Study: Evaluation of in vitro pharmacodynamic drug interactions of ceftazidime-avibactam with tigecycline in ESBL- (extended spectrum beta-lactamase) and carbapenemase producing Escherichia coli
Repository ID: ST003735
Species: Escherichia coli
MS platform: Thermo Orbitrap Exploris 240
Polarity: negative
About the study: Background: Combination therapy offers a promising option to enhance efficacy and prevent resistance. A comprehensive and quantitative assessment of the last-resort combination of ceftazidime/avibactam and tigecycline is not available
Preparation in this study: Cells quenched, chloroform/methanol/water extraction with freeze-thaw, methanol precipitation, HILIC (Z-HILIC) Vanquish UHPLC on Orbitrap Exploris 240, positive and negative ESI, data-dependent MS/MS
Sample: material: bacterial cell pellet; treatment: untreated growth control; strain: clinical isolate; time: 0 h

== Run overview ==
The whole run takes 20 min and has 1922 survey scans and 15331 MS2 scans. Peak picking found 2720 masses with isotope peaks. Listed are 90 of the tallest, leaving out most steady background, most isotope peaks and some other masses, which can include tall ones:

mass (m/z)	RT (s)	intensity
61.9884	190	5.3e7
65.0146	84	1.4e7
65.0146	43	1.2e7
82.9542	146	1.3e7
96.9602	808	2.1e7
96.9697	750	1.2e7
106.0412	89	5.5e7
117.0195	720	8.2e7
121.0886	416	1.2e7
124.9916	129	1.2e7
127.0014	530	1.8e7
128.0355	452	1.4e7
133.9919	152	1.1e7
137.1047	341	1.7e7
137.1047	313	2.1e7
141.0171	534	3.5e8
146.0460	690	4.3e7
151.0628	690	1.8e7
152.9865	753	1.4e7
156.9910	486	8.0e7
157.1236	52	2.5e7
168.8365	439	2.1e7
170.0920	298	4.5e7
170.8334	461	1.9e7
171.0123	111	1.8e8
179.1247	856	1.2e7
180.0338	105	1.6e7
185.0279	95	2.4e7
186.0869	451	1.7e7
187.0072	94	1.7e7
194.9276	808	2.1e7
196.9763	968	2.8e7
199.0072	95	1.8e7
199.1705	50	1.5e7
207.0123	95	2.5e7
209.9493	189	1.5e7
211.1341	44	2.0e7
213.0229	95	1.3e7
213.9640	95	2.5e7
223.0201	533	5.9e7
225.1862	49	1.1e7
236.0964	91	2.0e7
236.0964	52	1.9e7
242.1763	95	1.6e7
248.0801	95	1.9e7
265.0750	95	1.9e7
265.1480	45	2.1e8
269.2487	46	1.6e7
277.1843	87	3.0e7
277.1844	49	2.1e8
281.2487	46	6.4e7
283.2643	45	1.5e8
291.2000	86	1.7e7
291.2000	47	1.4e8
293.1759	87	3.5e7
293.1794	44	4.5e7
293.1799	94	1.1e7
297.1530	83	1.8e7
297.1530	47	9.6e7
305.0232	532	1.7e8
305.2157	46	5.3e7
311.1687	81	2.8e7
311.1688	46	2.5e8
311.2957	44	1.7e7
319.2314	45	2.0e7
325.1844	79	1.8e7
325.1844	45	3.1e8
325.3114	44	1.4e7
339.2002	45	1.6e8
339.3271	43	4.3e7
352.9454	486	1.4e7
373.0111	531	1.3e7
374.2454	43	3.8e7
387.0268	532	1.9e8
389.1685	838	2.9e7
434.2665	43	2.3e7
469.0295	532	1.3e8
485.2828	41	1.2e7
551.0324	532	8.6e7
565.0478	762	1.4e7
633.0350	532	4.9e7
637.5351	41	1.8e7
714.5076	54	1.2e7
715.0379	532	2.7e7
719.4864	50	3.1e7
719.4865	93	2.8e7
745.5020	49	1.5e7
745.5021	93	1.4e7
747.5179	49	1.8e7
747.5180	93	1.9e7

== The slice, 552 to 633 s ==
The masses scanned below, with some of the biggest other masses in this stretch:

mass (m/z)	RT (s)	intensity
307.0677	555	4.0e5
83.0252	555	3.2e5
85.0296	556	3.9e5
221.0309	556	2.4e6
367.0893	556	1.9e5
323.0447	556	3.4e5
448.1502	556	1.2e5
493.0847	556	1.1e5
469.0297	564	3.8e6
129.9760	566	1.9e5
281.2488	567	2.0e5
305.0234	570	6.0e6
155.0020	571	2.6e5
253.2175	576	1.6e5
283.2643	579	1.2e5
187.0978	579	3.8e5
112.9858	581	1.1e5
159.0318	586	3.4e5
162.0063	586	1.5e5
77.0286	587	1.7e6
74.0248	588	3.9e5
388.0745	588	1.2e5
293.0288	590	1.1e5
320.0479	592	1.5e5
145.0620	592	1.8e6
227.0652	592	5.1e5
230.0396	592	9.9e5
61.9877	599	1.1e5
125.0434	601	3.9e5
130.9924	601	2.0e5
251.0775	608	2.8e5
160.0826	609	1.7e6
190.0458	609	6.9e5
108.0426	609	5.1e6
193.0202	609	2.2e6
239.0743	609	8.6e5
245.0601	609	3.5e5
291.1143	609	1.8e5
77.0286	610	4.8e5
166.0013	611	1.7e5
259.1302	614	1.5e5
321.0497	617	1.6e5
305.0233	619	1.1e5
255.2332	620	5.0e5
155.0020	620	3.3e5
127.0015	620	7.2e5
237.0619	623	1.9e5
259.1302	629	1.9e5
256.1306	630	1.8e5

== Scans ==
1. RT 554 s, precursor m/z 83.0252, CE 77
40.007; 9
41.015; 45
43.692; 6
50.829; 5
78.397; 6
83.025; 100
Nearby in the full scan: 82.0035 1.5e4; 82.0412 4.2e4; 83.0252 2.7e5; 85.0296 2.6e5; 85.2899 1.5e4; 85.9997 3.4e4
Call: Ion C3H3N2O-, likely [M-H]- of C3H4N2O; structure open. Confidence 0.98.
Candidates for C3H4N2O [M-H]-, with the chance of each: N-cyanoacetamide, CC(=O)NC#N 0.45; something else 0.55

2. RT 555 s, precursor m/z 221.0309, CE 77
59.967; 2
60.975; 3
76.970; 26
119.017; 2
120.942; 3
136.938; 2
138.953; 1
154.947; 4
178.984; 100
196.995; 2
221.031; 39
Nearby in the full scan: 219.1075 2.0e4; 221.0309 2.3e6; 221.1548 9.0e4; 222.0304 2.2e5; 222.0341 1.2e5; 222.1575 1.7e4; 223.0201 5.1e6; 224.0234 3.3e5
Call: Likely inorganic or metal-containing ion. Confidence 0.80.

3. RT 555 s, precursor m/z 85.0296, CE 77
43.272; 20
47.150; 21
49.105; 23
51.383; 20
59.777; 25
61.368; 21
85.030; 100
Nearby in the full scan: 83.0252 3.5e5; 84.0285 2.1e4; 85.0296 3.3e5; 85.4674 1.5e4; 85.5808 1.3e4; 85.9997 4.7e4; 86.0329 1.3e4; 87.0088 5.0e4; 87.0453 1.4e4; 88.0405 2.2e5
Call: The ion is C4H5O2-. A better scan would help confirm this. Much of the strong signal is not assigned to this ion.

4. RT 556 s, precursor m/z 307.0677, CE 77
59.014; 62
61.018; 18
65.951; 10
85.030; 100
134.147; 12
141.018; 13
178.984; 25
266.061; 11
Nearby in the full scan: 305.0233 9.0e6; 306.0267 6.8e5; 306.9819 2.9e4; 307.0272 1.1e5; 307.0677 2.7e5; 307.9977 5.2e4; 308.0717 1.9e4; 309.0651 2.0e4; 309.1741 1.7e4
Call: Tentative composition C11H15O10-. A better scan would help confirm this. Confidence 0.87.
Annotated peaks: 178.984 C4H3O8-; 85.030 C4H5O2-; 59.014 C2H3O2-
Candidates for C11H16O10 [M-H]-, with the chance of each: diacetyl 2-(2,3-dihydroxypropoxy)-3-hydroxybutanedioate, CC(=O)OC(=O)C(O)C(OCC(O)CO)C(=O)OC(C)=O 0.09; C=C(CC(=O)O)C(=O)OC(C(=O)O)C(O)C(O)C(O)CO 0.03; CC(=O)OC(C(=O)O)C(OC(C)=O)C(=O)OC(CO)CO 0.03; something else 0.85

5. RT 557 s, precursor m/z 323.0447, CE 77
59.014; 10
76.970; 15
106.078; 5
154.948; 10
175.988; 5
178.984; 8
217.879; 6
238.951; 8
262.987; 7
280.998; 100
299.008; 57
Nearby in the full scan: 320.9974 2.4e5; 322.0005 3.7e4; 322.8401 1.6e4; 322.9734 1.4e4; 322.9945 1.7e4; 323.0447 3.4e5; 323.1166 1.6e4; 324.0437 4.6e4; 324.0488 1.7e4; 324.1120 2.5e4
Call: Precursor loses C3H6 to 280.998.

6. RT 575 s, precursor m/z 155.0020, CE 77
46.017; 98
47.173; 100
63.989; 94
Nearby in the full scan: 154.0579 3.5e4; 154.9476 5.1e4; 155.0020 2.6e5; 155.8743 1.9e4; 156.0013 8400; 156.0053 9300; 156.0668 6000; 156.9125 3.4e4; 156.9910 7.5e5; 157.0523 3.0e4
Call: Tentative composition C3H7O5S-. A better scan would help confirm this.

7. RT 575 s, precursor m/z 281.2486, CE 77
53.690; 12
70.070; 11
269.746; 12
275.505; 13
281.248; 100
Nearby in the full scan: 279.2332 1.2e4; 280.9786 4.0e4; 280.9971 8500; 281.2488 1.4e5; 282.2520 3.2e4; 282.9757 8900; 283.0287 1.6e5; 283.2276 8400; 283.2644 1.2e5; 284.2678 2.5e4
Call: The ion is C18H33O2-. A better scan would help confirm this.

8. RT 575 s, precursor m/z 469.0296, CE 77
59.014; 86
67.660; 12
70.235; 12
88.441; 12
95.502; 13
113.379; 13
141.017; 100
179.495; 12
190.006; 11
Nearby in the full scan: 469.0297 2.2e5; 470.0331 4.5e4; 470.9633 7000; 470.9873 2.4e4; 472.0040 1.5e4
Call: Probably not a sample metabolite as such: salt cluster ion, C12H18O12Na5-. A better scan would help confirm this. Confidence 0.90.

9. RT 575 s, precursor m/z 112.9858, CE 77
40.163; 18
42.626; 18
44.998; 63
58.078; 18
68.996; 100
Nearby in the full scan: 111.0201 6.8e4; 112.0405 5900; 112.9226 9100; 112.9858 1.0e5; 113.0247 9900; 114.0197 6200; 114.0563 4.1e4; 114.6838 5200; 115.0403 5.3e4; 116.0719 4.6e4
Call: Likely Trifluoroacetic acid, O=C(O)C(F)(F)F (C2HF3O2, [M-H]-). Much of the strong signal is not assigned to this ion.

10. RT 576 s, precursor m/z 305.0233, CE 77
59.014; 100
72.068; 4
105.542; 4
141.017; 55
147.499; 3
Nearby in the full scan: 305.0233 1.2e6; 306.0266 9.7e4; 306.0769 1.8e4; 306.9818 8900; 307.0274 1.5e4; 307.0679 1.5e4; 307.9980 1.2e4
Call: Probably not a sample metabolite as such: salt cluster ion, C8H12O8Na3-. A better scan would help confirm this. Confidence 0.95.

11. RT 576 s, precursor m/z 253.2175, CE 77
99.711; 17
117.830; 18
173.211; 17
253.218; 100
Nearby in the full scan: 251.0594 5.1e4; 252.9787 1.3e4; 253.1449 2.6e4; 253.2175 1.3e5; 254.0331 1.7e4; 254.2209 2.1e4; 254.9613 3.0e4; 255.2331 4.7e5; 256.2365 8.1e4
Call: The ion is C16H29O2-. A better scan would help confirm this.

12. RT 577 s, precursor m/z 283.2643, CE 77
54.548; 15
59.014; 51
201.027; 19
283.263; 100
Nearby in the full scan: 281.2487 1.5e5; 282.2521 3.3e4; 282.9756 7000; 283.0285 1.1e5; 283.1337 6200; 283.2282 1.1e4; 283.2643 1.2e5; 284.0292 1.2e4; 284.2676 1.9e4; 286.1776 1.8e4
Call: Ion C18H35O2-, likely [M-H]- of C18H36O2; structure open. Confidence 0.94. The spectrum may be mixed.
Annotated peaks: 283.263 C18H35O2- precursor; 59.014 C2H3O2-
Candidates for C18H36O2 [M-H]-, with the chance of each: Palmityl acetate, CCCCCCCCCCCCCCCCOC(C)=O 0.27; something else 0.73

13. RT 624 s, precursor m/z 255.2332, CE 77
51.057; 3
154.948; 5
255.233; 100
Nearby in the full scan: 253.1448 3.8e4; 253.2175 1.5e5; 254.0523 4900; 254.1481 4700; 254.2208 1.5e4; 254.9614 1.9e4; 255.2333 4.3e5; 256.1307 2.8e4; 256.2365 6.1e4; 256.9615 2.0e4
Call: The ion is C16H31O2-. A better scan would help confirm this.

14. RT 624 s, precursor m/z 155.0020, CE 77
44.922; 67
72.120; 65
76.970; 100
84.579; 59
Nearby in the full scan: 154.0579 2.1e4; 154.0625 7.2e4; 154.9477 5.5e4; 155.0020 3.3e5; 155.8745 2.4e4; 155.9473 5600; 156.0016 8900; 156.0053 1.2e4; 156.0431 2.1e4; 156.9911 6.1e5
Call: Tentative composition C3H7O5S-. A better scan would help confirm this.

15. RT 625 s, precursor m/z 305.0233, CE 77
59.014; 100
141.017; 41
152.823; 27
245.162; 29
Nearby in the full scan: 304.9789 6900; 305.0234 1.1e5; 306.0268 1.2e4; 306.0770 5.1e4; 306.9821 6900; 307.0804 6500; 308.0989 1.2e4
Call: Probably not a sample metabolite as such: salt cluster ion, C8H12O8Na3-. A better scan would help confirm this. Confidence 0.95.

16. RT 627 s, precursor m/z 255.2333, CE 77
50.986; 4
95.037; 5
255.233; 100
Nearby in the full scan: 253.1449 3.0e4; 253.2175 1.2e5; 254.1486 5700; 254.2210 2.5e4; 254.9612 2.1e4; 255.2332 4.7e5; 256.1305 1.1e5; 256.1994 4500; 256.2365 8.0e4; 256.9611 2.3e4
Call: The ion is C16H31O2-. A better scan would help confirm this.

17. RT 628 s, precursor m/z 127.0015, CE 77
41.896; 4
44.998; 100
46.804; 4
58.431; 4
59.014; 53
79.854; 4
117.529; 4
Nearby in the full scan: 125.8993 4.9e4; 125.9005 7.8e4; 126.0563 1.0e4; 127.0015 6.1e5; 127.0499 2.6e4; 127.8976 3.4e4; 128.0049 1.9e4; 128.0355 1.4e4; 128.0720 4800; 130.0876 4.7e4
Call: Probably not a sample metabolite as such: salt cluster ion, C3H4O4Na-. Confidence 0.97.

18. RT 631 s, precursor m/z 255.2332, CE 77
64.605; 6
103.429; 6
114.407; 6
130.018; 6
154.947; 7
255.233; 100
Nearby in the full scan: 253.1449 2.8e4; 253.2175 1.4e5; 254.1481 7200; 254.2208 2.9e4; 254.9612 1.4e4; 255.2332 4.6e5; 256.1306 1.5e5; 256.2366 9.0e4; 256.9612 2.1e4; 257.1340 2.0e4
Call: The ion is C16H31O2-. A better scan would help confirm this.

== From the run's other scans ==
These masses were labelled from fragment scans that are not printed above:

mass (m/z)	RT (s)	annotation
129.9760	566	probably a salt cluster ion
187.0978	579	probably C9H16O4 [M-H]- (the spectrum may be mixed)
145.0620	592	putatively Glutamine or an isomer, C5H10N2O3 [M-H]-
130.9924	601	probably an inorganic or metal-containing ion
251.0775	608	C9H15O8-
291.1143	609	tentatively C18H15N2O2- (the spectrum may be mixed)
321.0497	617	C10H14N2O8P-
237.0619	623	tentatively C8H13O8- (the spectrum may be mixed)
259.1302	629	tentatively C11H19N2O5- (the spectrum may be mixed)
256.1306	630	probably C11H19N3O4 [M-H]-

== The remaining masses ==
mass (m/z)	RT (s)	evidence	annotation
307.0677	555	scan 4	tentatively C11H15O10-
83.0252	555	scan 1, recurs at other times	probably C3H4N2O [M-H]- (perhaps background, or a peak's tail)
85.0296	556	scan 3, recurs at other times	probably C4H5O2- (the spectrum may be mixed) (perhaps background, or a peak's tail)
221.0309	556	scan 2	probably an inorganic or metal-containing ion
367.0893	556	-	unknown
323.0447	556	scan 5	unknown
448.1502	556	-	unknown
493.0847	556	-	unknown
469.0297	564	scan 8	probably a salt cluster ion
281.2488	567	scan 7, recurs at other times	probably C18H33O2- (perhaps background, or a peak's tail)
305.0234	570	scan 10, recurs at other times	probably a salt cluster ion (perhaps background, or a peak's tail)
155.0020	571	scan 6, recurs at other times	tentatively C3H7O5S- (perhaps background, or a peak's tail)
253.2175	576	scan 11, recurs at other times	probably C16H29O2- (perhaps background, or a peak's tail)
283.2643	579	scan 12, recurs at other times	probably C18H36O2 [M-H]- (the spectrum may be mixed) (perhaps background, or a peak's tail)
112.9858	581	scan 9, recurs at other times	likely Trifluoroacetic acid, C2HF3O2 [M-H]- (the spectrum may be mixed), usually a lab contaminant (perhaps background, or a peak's tail)
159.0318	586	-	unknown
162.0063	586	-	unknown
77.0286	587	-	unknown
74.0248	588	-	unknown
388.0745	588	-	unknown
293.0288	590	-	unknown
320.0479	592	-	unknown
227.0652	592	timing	probably [M-H+CH3COONa]- of the molecule that gives 145.0620 (putatively Glutamine or an isomer)
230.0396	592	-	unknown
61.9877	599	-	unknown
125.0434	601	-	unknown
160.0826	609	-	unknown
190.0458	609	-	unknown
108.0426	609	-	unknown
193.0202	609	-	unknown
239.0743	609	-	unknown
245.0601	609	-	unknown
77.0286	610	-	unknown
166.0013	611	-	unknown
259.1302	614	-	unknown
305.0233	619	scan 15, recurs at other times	probably a salt cluster ion (perhaps background, or a peak's tail)
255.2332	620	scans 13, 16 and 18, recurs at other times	probably C16H31O2- (perhaps background, or a peak's tail)
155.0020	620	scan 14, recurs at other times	tentatively C3H7O5S- (perhaps background, or a peak's tail)
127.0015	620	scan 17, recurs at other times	probably a salt cluster ion (perhaps background, or a peak's tail)

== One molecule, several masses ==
- At 592 s, 2 masses probably come from one molecule, putatively Glutamine or an isomer (C5H10N2O3): 145.0620 [M-H]- and 227.0652 [M-H+CH3COONa]-.